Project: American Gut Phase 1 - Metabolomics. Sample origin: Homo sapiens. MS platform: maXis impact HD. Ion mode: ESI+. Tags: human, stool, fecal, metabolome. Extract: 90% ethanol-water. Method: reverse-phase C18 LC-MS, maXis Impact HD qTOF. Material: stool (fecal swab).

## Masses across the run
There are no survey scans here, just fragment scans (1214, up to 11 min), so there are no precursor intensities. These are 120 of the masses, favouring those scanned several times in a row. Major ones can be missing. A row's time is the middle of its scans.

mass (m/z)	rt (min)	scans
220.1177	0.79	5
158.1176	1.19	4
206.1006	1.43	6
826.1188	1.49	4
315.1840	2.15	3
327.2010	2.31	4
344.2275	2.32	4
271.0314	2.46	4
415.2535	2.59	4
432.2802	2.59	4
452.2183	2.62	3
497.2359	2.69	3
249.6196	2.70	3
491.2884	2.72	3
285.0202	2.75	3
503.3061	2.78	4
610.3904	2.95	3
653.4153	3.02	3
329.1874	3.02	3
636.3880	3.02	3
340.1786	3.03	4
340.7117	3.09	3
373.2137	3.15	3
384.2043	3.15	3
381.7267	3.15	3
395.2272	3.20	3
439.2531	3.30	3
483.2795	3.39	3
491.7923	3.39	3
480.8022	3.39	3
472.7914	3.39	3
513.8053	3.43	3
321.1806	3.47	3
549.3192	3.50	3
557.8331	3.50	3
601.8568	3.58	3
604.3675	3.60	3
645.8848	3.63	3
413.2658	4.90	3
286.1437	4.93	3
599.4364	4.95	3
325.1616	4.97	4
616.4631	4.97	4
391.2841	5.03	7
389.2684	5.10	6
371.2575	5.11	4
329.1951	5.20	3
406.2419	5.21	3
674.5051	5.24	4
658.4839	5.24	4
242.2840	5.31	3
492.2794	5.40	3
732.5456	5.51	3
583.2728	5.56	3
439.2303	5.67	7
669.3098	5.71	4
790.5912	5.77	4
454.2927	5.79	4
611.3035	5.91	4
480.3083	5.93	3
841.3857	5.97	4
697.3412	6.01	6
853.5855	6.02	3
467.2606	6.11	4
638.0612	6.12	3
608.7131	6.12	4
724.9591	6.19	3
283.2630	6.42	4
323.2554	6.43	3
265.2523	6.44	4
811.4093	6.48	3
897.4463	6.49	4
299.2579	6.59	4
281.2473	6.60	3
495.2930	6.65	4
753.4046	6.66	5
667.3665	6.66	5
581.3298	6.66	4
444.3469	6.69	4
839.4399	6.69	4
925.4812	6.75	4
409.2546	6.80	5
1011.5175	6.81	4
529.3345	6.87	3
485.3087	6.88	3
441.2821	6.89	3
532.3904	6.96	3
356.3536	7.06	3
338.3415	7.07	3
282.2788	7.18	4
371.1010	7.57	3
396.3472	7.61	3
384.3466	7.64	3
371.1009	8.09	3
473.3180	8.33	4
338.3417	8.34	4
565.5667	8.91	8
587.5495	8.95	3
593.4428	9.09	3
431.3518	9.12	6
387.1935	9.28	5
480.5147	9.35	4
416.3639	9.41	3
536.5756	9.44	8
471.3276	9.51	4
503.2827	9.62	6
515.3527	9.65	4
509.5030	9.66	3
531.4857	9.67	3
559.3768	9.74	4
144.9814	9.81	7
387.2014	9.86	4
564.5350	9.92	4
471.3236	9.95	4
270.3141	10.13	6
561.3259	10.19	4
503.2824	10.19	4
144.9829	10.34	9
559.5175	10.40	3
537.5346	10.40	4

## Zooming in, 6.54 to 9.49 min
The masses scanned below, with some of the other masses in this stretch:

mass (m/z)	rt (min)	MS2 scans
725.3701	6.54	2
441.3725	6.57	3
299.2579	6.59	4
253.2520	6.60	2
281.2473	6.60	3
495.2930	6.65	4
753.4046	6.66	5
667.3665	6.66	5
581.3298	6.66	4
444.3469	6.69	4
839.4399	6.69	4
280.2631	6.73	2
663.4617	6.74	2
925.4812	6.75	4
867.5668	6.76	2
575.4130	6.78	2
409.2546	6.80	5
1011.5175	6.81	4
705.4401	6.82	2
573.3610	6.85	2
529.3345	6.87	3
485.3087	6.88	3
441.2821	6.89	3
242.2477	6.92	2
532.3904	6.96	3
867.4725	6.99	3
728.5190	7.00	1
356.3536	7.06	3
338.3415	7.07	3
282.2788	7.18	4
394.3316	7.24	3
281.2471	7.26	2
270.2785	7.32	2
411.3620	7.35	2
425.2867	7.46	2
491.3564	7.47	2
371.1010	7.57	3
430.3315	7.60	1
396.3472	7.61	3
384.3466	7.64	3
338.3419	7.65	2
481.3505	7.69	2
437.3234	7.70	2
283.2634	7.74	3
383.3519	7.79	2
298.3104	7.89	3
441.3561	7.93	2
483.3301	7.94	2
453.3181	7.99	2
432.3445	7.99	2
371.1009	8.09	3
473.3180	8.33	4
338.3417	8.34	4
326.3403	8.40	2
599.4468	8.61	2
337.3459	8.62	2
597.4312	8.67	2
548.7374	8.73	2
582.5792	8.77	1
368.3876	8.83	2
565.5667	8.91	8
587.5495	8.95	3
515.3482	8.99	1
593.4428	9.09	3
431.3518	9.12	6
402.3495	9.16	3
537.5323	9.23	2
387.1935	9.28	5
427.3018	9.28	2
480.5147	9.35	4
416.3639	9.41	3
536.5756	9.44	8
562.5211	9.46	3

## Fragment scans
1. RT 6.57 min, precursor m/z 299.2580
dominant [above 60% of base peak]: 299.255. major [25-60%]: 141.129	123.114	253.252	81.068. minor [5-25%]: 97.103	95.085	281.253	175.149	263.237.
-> The ion is C18H35O3+.

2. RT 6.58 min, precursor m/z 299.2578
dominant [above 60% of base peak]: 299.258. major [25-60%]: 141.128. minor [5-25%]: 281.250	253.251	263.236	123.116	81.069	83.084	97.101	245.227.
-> Ion C18H35O3+, likely [M+H]+ of C18H34O3; structure open. (p = 0.88). Class: Fatty Acyls.
Chance of each structure for C18H34O3 [M+H]+: 10-Oxooctadecanoic acid, CCCCCCCCC(=O)CCCCCCCCC(=O)O (26%); FA 18:1+1O, CCCCCCCCC1OC1CCCCCCCC(=O)O (5%); something else (69%)
Annotated peaks: 81.069: C6H9+; 97.101: C7H13+; 123.116: C9H15+; 141.128: C9H17O+; 245.227: C18H29+ (3 H2O lost); 253.251: C17H33O+ (CH2O2 lost); 263.236: C18H31O+ (2 H2O lost); 299.258: precursor

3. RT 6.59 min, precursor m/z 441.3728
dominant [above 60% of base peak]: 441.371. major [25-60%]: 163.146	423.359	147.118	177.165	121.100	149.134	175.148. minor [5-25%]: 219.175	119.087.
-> The ion is C30H49O2+.

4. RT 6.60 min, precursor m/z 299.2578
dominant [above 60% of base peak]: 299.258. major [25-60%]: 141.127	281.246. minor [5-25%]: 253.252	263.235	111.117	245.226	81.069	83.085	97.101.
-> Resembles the [M+H]+ spectrum of FA 18:2 (m/z 281.2475); the precursor differs by +H2O. That gives C18H35O3+. Treat the relationship as a lead only.
Annotated peaks: 81.069: C6H9+; 83.085: C6H11+; 97.101: C7H13+; 111.117: C8H15+; 141.127: C9H17O+; 245.226: C18H29+ (3 H2O lost); 263.235: C18H31O+ (2 H2O lost); 281.246: C18H33O2+ (H2O lost); 299.258: precursor

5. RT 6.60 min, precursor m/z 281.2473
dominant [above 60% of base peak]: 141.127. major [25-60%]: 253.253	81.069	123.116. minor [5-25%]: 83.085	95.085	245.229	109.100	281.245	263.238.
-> Comes out with scan 2, and together they fit one molecule, C18H34O3, as [M+H]+ there and [M+H-H2O]+ here. So this ion is probably C18H33O2+.
Annotated peaks: 81.069: C6H9+; 83.085: C6H11+; 95.085: C7H11+; 109.100: C8H13+; 123.116: C9H15+; 141.127: C9H17O+; 253.253: C17H33O+ (CO lost); 281.245: precursor

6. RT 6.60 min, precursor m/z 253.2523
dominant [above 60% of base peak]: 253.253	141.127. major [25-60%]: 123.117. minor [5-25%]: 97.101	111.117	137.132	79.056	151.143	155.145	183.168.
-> Tentative composition C17H33O+. A better scan would help confirm this. (p = 0.84).
Chance of each structure for C17H32O [M+H]+: Siphonarienone, CCCC(C)CC(C)CC(C)C=C(C)C(=O)CC (25%); 5-methylhexadeca-5,13-dien-7-ol, CCC=CCCCCCC(O)C=C(C)CCCC (6%); heptadec-16-en-7-one, C=CCCCCCCCCC(=O)CCCCCC (4%); something else (65%)
Annotated peaks: 97.101: C7H13+; 123.117: C9H15+; 137.132: C10H17+; 141.127: C9H17O+; 253.253: precursor

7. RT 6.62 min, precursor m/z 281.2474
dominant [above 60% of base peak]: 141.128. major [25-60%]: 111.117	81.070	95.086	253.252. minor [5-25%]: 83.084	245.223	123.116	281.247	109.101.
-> Elutes with scan 2, and together they fit one molecule, C18H34O3, as [M+H]+ there and [M+H-H2O]+ here. The ion is then C18H33O2+.
Annotated peaks: 81.070: C6H9+; 83.084: C6H11+; 95.086: C7H11+; 109.101: C8H13+; 111.117: C8H15+; 123.116: C9H15+; 253.252: C17H33O+ (CO lost); 281.247: precursor

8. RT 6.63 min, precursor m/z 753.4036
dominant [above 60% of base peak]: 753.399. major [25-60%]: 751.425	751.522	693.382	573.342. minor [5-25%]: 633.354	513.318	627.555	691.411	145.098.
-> Neutral losses: C2H4O2 to 693.382. Formula: undetermined. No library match.

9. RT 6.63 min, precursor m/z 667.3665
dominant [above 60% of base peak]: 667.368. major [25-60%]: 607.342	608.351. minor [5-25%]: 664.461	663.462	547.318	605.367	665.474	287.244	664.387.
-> Neutral losses: C2H4O2 to 607.342. Formula: undetermined. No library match.

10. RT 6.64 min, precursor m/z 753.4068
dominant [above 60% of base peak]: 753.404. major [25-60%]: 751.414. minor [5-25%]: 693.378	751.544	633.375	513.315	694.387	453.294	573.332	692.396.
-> Formula: undetermined. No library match.

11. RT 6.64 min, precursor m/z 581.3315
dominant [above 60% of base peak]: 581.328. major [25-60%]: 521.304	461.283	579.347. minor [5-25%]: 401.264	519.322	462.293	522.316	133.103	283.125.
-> Tentative composition C31H49O10+. A better scan would help confirm this.

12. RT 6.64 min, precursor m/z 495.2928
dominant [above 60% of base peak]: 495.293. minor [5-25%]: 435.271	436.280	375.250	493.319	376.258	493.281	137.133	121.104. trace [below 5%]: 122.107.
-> Neutral losses: C2H4O2 to 435.271. By mass alone: 137.133 C10H17+. Formula: undetermined. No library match.

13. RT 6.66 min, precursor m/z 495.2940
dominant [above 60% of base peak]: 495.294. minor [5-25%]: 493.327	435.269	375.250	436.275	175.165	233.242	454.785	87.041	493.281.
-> Neutral losses: C2H4O2 to 435.269. Formula: undetermined. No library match.

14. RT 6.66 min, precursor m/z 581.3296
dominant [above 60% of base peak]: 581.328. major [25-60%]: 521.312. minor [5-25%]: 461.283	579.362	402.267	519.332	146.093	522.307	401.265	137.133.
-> Tentative composition C29H50NaO10+. A better scan would help confirm this.

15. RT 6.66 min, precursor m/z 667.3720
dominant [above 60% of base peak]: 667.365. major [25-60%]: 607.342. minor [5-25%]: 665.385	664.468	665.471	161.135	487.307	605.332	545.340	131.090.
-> Neutral losses: C6H12O6 to 487.307. Formula: undetermined. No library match.

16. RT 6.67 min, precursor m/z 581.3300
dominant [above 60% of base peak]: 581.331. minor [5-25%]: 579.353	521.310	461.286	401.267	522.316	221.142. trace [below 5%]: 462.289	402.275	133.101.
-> Tentative composition C31H49O10+. A better scan would help confirm this. (p = 0.77).
Annotated peaks: 133.101: C10H13+; 401.267: C25H37O4+; 402.275: C25H38O4+•; 461.286: C27H41O6+; 521.310: C29H45O8+ (C2H4O2 lost); 581.331: precursor

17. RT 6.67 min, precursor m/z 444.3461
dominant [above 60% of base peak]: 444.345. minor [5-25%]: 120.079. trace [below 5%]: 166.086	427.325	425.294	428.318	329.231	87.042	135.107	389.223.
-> Tentative composition C28H46NO3+.

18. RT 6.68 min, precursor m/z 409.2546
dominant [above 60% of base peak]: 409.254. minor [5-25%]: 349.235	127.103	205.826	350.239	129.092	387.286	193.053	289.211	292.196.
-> Tentative composition C21H38NaO6+. A better scan would help confirm this.

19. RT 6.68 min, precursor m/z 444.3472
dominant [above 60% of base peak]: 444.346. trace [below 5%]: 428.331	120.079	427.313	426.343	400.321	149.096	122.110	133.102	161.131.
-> Tentative composition C28H46NO3+.

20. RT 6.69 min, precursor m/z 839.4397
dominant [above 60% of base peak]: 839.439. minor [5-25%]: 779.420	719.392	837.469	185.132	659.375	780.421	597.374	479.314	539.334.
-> Tentative composition C41H68NaO16+. (p = 0.79).
Annotated peaks: 185.132: C14H17+; 479.314: C29H44NaO4+; 539.334: C31H48NaO6+; 597.374: C34H54NaO7+; 659.375: C35H56NaO10+; 839.439: precursor

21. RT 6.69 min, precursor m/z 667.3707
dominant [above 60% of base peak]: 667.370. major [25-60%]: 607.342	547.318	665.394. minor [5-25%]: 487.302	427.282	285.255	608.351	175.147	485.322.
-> Formula: undetermined. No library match.

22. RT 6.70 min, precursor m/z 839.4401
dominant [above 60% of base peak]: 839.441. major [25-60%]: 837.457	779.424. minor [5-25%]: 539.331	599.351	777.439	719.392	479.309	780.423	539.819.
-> Tentative composition C41H68NaO16+. (p = 0.55).
Annotated peaks: 479.309: C29H44NaO4+; 539.331: C31H48NaO6+; 599.351: C33H52NaO8+; 719.392: C37H60NaO12+; 777.439: C40H66NaO13+ (CH2O3 lost); 839.441: precursor

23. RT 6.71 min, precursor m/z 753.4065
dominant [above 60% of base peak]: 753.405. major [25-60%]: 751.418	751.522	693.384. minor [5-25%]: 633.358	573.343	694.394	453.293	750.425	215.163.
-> Neutral losses: C2H4O2 to 693.384, C6H12O6 to 573.343. Formula: undetermined. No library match.

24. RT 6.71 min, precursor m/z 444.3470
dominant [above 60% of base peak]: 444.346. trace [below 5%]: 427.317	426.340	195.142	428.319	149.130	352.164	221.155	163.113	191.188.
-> Tentative composition C28H46NO3+.

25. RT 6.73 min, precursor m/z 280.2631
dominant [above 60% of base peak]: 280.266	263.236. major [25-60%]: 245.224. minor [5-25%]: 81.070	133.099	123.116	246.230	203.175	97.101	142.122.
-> Neutral losses: NH3 to 263.236, H2O + NH3 to 245.224. Ranked ion formulas (unconfirmed): C18H34NO+, score 0.89. Top candidate: [M+H]+ of C18H33NO. If C18H34NO+: fragment formulas: 263.236 C18H31O+, 245.224 C18H29+, 142.122 C8H16NO+, 123.116 C9H15+, 97.101 C7H13+, 81.070 C6H9+. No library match.

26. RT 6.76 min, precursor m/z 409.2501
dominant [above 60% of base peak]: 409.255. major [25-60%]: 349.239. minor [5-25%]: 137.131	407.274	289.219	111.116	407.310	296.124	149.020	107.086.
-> By mass alone: 111.116 C8H15+, 107.086 C8H11+. Formula: undetermined. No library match.

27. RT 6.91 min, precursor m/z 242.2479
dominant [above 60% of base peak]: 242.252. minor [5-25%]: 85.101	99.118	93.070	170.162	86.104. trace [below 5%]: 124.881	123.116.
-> The ion is C15H32NO+. (p = 0.95).
Annotated peaks: 85.101: C6H13+; 93.070: C7H9+; 123.116: C9H15+

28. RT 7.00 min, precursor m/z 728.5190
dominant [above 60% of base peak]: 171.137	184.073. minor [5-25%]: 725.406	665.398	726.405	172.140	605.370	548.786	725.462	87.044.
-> Fragments are those of a phosphatidylcholine. Mass fits PC 32:3, C40H74NO8P, as [M+H]+.
Annotated peaks: 87.044: C4H7O2+; 171.137: C10H19O2+; 184.073: C5H15NO4P+

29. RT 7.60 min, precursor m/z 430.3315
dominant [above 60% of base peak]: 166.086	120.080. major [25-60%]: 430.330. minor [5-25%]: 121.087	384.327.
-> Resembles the [M+H]+ spectrum of FA 18:2 amide of phenylalanine (m/z 428.3159); the precursor differs by +H2. That gives C27H43NO3 ([M+H]+). Most simply two more hydrogens (a reduced form), position undetermined. The link is tentative.
Annotated peaks: 120.080: C8H10N+; 166.086: C9H12NO2+; 430.330: precursor

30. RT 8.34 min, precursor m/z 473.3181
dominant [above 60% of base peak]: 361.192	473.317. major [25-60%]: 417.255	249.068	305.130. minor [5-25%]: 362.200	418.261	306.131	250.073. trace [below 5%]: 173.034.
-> Ion C29H46O3P+, likely [M+H]+ of C29H45O3P; structure open. (p = 0.93). Class: Benzene and substituted derivatives.
Chance of each structure for C29H45O3P [M+H]+: CC(C)(C)c1ccc(OP(C)(=O)Oc2ccc(C(C)(C)C)cc2C(C)(C)C)c(C(C)(C)C)c1 (25%); bis(2,4-ditert-butylphenyl) methyl phosphite, COP(Oc1ccc(C(C)(C)C)cc1C(C)(C)C)Oc1ccc(C(C)(C)C)cc1C(C)(C)C (14%); Cc1cc(C(C)(C)C)c(OP(O)Oc2ccc(C(C)(C)C)cc2C(C)(C)C)c(C(C)(C)C)c1 (11%); something else (50%)
Annotated peaks: 173.034: C7H10O3P+; 305.130: C17H22O3P+; 361.192: C21H30O3P+; 362.200: C21H31O3P+•; 417.255: C25H38O3P+ (C4H8 lost); 473.317: precursor

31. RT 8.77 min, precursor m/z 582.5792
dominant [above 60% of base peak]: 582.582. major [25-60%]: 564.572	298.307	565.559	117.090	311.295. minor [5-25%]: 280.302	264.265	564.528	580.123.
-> The ion is C37H76NO3+. A better scan would help confirm this.

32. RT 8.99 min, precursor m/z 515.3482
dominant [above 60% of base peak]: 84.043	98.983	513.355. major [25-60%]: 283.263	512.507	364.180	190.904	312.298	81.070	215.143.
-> By mass alone: 84.043 C4H6NO+, 81.070 C6H9+. Formula: undetermined. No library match.

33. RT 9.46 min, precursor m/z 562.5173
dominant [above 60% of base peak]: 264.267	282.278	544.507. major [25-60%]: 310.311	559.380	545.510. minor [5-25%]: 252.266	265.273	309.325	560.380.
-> [M+H]+ of Cer 18:1;O2/18:2, C36H67NO3 (rule-based lipid annotation). Double-bond positions are not determined.
Annotated peaks: 252.266: C17H34N+; 264.267: C18H34N+; 282.278: C18H36NO+; 544.507: C36H66NO2+ (H2O lost)

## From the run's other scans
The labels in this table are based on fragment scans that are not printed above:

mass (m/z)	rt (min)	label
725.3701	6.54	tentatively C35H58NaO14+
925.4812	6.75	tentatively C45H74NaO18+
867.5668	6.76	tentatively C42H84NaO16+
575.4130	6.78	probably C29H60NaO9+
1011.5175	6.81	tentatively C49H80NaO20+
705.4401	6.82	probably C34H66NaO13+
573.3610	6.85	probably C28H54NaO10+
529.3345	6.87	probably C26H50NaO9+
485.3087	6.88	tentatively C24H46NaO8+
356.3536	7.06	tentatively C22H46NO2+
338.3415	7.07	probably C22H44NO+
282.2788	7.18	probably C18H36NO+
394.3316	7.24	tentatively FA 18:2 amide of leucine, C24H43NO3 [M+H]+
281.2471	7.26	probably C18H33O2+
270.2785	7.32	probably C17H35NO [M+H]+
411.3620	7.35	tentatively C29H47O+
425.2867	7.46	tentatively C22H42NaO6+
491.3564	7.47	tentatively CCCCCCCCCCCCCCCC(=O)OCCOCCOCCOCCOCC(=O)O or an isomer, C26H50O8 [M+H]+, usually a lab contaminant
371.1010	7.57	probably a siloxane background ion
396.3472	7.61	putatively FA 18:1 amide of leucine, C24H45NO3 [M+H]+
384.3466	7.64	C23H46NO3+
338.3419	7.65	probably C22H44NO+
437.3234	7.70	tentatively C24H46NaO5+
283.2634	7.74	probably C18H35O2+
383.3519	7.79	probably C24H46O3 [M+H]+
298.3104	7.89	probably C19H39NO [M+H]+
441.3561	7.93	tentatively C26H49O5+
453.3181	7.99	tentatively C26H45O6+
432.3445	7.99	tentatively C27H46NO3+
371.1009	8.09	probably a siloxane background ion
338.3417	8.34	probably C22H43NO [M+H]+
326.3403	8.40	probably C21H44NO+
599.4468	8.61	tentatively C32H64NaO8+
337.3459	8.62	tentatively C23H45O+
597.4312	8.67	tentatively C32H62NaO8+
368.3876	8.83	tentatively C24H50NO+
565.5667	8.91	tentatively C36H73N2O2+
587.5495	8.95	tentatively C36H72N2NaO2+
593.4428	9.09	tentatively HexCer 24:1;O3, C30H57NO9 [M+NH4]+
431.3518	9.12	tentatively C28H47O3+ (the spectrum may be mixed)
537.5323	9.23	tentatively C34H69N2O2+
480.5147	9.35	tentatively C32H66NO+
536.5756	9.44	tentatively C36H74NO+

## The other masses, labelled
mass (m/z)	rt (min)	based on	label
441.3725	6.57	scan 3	probably C30H49O2+
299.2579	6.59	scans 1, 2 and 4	probably C18H34O3 [M+H]+
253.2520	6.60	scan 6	tentatively C17H33O+
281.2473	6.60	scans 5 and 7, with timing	probably [M+H-H2O]+ of the molecule that gives 299.2579 (C18H34O3)
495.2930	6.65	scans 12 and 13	unknown
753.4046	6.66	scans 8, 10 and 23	unknown
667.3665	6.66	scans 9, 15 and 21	unknown
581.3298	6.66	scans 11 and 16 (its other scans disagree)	tentatively C31H49O10+
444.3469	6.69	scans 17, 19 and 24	tentatively C28H46NO3+
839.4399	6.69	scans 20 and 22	tentatively C41H68NaO16+
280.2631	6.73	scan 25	unknown
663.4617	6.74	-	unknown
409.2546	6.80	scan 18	tentatively C21H38NaO6+
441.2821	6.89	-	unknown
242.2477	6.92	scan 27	C15H32NO+
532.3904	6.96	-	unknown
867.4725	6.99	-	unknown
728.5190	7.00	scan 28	PC 32:3, C40H74NO8P [M+H]+
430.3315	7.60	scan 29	probably C27H43NO3 [M+H]+
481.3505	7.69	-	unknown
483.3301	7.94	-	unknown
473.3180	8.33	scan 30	probably C29H45O3P [M+H]+
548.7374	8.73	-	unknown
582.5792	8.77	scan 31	probably C37H76NO3+
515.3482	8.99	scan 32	unknown
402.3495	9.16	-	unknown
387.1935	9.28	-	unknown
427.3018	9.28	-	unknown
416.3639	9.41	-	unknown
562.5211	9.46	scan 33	Cer 18:1;O2/18:2, C36H67NO3 [M+H]+

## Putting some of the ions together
- At 6.59 min, 2 masses probably come from one molecule, C18H34O3: 299.2579 [M+H]+ and 281.2473 [M+H-H2O]+.